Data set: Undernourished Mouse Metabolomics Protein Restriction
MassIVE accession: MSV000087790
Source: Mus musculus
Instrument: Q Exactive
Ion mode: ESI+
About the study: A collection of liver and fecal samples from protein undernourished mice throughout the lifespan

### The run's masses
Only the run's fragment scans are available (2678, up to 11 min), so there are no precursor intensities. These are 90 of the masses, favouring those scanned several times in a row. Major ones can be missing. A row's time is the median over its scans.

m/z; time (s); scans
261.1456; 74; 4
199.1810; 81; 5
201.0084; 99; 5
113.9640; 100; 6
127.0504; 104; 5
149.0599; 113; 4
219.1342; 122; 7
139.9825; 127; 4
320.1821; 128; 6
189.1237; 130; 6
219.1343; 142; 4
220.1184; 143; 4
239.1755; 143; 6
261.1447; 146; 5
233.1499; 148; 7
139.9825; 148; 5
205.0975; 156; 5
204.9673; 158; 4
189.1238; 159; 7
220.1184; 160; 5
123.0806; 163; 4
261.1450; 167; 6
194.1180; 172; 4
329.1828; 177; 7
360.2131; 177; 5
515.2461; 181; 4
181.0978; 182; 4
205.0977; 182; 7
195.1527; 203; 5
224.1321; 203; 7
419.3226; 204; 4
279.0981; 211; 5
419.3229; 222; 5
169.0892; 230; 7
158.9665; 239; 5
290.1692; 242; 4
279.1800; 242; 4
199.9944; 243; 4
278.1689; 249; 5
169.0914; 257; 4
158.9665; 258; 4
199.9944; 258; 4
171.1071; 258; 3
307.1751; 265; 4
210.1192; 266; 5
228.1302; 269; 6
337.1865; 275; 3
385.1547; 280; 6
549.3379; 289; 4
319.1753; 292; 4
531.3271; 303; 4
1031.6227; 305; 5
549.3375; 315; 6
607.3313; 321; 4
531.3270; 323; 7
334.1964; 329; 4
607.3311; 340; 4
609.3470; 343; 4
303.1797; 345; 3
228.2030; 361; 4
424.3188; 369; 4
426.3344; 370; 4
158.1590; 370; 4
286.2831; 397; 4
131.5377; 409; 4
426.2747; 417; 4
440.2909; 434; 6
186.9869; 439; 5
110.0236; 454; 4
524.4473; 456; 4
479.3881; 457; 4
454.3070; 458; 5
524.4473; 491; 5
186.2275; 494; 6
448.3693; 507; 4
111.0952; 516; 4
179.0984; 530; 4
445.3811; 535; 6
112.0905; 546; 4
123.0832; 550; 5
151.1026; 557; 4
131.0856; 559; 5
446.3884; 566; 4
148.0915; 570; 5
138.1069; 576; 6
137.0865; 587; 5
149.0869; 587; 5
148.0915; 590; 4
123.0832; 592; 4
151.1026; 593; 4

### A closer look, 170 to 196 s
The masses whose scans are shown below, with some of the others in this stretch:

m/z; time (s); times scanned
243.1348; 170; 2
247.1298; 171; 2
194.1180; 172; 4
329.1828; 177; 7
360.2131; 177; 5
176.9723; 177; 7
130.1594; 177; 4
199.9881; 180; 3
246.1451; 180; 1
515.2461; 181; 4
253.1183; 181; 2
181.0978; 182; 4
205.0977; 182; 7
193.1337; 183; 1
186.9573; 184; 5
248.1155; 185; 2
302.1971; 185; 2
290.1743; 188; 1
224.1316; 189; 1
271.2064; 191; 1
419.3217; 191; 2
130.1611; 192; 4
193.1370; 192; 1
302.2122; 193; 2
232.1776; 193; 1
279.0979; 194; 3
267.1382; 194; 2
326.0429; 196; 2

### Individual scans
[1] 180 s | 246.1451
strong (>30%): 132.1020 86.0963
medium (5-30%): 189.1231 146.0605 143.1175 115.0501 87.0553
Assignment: [M+H]+ of C10H19N3O4; a weak lead is Gly-Gly-Leu, CC(C)CC(NC(=O)CNC(=O)CN)C(=O)O or something close to it. (p = 0.63). Likely class: Carboxylic acids and derivatives.
Fragment ions:
- m/z 189.1231 C8H17N2O3+
- m/z 146.0605 C9H8NO+
- m/z 143.1175 C7H15N2O+
- m/z 132.1020 C6H14NO2+
- m/z 115.0501 C4H7N2O2+
- m/z 87.0553 C3H7N2O+
- m/z 86.0963 C5H12N+

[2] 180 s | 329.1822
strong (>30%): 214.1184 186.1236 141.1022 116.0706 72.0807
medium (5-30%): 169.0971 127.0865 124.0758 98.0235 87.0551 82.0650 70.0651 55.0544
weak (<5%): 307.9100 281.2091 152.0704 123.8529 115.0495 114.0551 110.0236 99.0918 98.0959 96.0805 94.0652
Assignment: [M+H]+ of C14H24N4O5; a weak lead is Asn-Val-Pro, CC(C)C(NC(=O)C(N)CC(N)=O)C(=O)N1CCCC1C(=O)O or something close to it. (p = 0.62). Likely class: Carboxylic acids and derivatives.
Fragment ions:
- m/z 214.1184 C9H16N3O3+
- m/z 186.1236 C8H16N3O2+
- m/z 169.0971 C8H13N2O2+
- m/z 141.1022 C7H13N2O+
- m/z 127.0865 C6H11N2O+
- m/z 124.0758 C7H10NO+
- m/z 116.0706 C5H10NO2+
- m/z 98.0235 C4H4NO2+
- m/z 96.0805 C6H10N+
- m/z 87.0551 C3H7N2O+
- m/z 82.0650 C5H8N+
- m/z 72.0807 C4H10N+
- m/z 70.0651 C4H8N+
- m/z 55.0544 C4H7+

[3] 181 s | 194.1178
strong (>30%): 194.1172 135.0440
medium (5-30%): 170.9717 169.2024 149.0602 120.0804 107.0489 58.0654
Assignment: [M]+ of C11H16NO2; a weak lead is (4-carboxyphenyl)methyl-trimethylazanium, C[N+](C)(C)Cc1ccc(C(=O)O)cc1 or something close to it. (p = 0.52).
Fragment ions:
- m/z 194.1172 C11H16NO2+ (precursor)
- m/z 149.0602 C9H9O2+
- m/z 135.0440 C8H7O2+
- m/z 120.0804 C8H10N+
- m/z 107.0489 C7H7O+
- m/z 58.0654 C3H8N+
Structure candidates for C11H16NO2 [M]+, most likely first:
- (4-carboxyphenyl)methyl-trimethylazanium, C[N+](C)(C)Cc1ccc(C(=O)O)cc1 (50%)
- (3-carboxyphenyl)methyl-trimethylazanium, C[N+](C)(C)Cc1cccc(C(=O)O)c1 (6%)
- none of these (44%)

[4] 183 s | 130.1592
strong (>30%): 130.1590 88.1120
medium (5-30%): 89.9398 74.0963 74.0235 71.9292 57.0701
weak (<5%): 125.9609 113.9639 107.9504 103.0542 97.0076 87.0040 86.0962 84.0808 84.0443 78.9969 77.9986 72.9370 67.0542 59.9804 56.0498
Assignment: Ion formula C8H20N+; adduct and structure open. (p = 0.95). Likely class: Organonitrogen compounds. A better scan would help confirm this.
Fragment ions:
- m/z 130.1590 C8H20N+ (precursor)
- m/z 88.1120 C5H14N+
- m/z 74.0963 C4H12N+
- m/z 57.0701 C4H9+

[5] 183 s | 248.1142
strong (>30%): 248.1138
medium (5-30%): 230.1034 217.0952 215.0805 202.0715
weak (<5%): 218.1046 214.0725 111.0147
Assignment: C11H14N5O2+; most likely C11H13N5O2 as [M+H]+. No structure assigned. (p = 0.76).
Fragment ions:
- m/z 248.1138 C11H14N5O2+ (precursor)
- m/z 230.1034 C11H12N5O+
- m/z 218.1046 C10H12N5O+
- m/z 214.0725 C10H8N5O+
- m/z 202.0715 C9H8N5O+
Structure candidates for C11H13N5O2 [M+H]+, most likely first:
- CC(CO)c1cn2c3nc[nH]c3c(=O)n(C)c2n1 (in silico) (17%)
- none of these (83%)

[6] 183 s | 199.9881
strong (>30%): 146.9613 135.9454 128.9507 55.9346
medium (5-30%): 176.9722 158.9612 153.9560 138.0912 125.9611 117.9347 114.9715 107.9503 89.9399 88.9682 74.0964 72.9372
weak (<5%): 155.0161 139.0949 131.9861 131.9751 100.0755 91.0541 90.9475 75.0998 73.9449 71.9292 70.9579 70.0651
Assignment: Likely inorganic or metal-containing ion. (p = 0.80)

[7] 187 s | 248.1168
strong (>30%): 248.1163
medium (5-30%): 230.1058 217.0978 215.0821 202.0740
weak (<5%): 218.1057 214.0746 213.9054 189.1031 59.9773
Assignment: C11H14N5O2+; most likely C11H13N5O2 as [M+H]+. No structure assigned. (p = 0.77).
Fragment ions:
- m/z 248.1163 C11H14N5O2+ (precursor)
- m/z 230.1058 C11H12N5O+
- m/z 218.1057 C10H12N5O+
- m/z 214.0746 C10H8N5O+
- m/z 202.0740 C9H8N5O+
Structure candidates for C11H13N5O2 [M+H]+, most likely first:
- CC(CO)c1cn2c3nc[nH]c3c(=O)n(C)c2n1 (in silico) (17%)
- none of these (83%)

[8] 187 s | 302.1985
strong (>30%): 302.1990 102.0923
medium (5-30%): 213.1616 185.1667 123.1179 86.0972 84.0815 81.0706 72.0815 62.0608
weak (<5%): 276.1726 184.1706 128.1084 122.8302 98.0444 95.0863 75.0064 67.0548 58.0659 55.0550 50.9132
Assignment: [M+H]+ of C15H27NO5; best candidate, uncertain: CC1(C)CC(OC(=O)CCC(=O)O)CC(C)(C)N1CCO. (p = 0.62).
Fragment ions:
- m/z 302.1990 C15H28NO5+ (precursor)
- m/z 123.1179 C9H15+
- m/z 102.0923 C5H12NO+
- m/z 86.0972 C5H12N+
- m/z 84.0815 C5H10N+
- m/z 81.0706 C6H9+
- m/z 72.0815 C4H10N+
- m/z 62.0608 C2H8NO+
Structure candidates for C15H27NO5 [M+H]+, most likely first:
- CC1(C)CC(OC(=O)CCC(=O)O)CC(C)(C)N1CCO (62%)
- CC1(C)CC(O)CC(C)(C)N1CCOC(=O)CCC(=O)O (5%)
- CCON1C(C)(C)CC(OC(=O)CCC(=O)O)CC1(C)C (4%)
- CC(O)N1C(C)(C)CC(OC(=O)CCC(=O)O)CC1(C)C (3%)
- none of these (26%)

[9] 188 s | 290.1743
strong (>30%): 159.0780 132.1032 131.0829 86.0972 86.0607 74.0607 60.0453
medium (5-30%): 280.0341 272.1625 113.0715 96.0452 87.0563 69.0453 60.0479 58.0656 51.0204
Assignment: Ion formula probably C12H24N3O5+. A better scan would help confirm this. (p = 0.54).
Fragment ions:
- m/z 272.1625 C12H22N3O4+
- m/z 159.0780 C6H11N2O3+
- m/z 132.1032 C6H14NO2+
- m/z 131.0829 C5H11N2O2+
- m/z 113.0715 C5H9N2O+
- m/z 96.0452 C5H6NO+
- m/z 87.0563 C3H7N2O+
- m/z 86.0972 C5H12N+
- m/z 86.0607 C4H8NO+
- m/z 74.0607 C3H8NO+
- m/z 69.0453 C3H5N2+
- m/z 60.0453 C2H6NO+
- m/z 58.0656 C3H8N+

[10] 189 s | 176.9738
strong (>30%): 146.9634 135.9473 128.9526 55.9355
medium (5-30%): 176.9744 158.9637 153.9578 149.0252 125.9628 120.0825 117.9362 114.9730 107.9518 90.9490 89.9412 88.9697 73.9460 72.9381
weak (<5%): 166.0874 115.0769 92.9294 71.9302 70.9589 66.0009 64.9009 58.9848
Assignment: Likely inorganic or metal-containing ion. (p = 0.80)

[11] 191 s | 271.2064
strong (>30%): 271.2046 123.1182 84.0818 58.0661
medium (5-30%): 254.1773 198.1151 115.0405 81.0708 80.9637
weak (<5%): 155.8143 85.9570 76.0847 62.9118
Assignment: Fragments with one fitting formula: 123.1182 C9H15+, 81.0708 C6H9+, 58.0661 C3H8N+.

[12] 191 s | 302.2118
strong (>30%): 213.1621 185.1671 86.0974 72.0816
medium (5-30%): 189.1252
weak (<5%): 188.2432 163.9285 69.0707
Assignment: [M+H]+ of C14H27N3O4; a weak lead is Ile-Val-Ala, CCC(C)C(N)C(=O)NC(C(=O)NC(C)C(=O)O)C(C)C or something close to it. (p = 0.51). Likely class: Polypeptides.
Fragment ions:
- m/z 213.1621 C11H21N2O2+
- m/z 189.1252 C8H17N2O3+
- m/z 185.1671 C10H21N2O+
- m/z 86.0974 C5H12N+
- m/z 72.0816 C4H10N+
- m/z 69.0707 C5H9+
Structure candidates for C14H27N3O4 [M+H]+, most likely first:
- Ile-Val-Ala, CCC(C)C(N)C(=O)NC(C(=O)NC(C)C(=O)O)C(C)C (24%)
- Val-Ile-Ala, CCC(C)C(NC(=O)C(N)C(C)C)C(=O)NC(C)C(=O)O (4%)
- Leu-Val-Ala, CC(C)CC(N)C(=O)NC(C(=O)NC(C)C(=O)O)C(C)C (3%)
- none of these (69%)

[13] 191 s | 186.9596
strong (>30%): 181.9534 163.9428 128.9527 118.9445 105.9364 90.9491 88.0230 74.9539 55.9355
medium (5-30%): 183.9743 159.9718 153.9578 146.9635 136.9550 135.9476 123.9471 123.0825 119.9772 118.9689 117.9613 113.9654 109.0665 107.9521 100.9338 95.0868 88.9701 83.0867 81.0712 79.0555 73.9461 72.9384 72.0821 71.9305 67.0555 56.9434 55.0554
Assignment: Likely inorganic or metal-containing ion. (p = 0.80)

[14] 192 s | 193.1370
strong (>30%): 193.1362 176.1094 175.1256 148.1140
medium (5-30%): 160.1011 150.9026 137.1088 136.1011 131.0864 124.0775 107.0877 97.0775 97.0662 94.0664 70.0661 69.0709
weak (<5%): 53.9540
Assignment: Neutral losses: NH3 to 176.1094, H2O to 175.1256. Fragments with one fitting formula: 137.1088 C8H13N2+, 124.0775 C7H10NO+.

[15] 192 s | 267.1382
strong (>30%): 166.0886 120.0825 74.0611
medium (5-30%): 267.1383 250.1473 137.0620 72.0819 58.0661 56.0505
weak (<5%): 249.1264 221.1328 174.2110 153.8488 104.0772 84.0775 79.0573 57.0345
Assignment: Tentative formulas, best first: C10H23N2O4S+ 0.79. If right, neutral C10H22N2O4S, [M+H]+. Under C10H23N2O4S+: fragments: 249.1264 C10H21N2O3S+, 221.1328 C9H21N2O2S+, 166.0886 C6H16NO2S+, 137.0620 C5H13O2S+, 120.0825 C8H10N+, 74.0611 C3H8NO+, 72.0819 C4H10N+, 58.0661 C3H8N+, 56.0505 C3H6N+. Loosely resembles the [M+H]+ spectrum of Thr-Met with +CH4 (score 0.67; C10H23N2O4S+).

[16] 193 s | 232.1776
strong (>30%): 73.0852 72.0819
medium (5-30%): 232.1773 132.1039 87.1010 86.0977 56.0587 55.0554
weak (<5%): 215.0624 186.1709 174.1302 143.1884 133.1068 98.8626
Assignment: Fragments with one fitting formula: 86.0977 C5H12N+, 72.0819 C4H10N+, 55.0554 C4H7+. Possible markers: 86.0977 (leucine or isoleucine immonium).

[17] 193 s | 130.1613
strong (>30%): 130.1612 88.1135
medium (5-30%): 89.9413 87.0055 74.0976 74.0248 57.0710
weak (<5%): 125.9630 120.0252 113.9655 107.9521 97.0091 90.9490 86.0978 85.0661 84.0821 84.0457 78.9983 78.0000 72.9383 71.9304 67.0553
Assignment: Neutral losses: C3H6 to 88.1135, C4H8 to 74.0976. Fragments with one fitting formula: 88.1135 C5H14N+, 74.0976 C4H12N+, 57.0710 C4H9+.

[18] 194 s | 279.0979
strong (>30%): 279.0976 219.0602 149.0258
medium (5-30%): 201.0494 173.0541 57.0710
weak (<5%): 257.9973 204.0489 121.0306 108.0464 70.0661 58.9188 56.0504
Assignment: Neutral losses: C6H6 to 201.0494. Fragments with one fitting formula: 57.0710 C4H9+.

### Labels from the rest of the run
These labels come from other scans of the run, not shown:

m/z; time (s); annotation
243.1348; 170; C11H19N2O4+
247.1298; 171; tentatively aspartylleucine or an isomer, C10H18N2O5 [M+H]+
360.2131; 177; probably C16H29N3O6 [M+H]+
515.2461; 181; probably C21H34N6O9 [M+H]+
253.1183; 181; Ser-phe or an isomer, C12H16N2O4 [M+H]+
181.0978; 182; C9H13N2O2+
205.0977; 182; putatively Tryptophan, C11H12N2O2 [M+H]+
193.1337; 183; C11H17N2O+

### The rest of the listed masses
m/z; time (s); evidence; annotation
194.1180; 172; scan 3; tentatively (4-carboxyphenyl)methyl-trimethylazanium or an isomer, C11H16NO2 [M]+, usually a lab contaminant
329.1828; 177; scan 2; tentatively Asn-Val-Pro or an isomer, C14H24N4O5 [M+H]+
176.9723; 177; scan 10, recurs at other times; probably an inorganic or metal-containing ion (perhaps background, or a peak's tail)
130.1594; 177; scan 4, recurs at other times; probably C8H20N+ (perhaps background, or a peak's tail)
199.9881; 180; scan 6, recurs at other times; probably an inorganic or metal-containing ion (perhaps background, or a peak's tail)
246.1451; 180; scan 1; tentatively Gly-Gly-Leu or an isomer, C10H19N3O4 [M+H]+
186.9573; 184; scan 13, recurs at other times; probably an inorganic or metal-containing ion (perhaps background, or a peak's tail)
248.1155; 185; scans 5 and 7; probably C11H13N5O2 [M+H]+
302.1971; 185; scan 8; tentatively CC1(C)CC(OC(=O)CCC(=O)O)CC(C)(C)N1CCO, C15H27NO5 [M+H]+, usually a lab contaminant
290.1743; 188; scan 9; tentatively C12H24N3O5+
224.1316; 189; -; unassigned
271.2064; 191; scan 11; unassigned
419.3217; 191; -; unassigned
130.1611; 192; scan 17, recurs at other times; unassigned (perhaps background, or a peak's tail)
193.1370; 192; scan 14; unassigned
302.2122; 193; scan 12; tentatively Ile-Val-Ala or an isomer, C14H27N3O4 [M+H]+
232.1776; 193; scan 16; unassigned
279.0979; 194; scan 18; unassigned
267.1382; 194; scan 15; unassigned
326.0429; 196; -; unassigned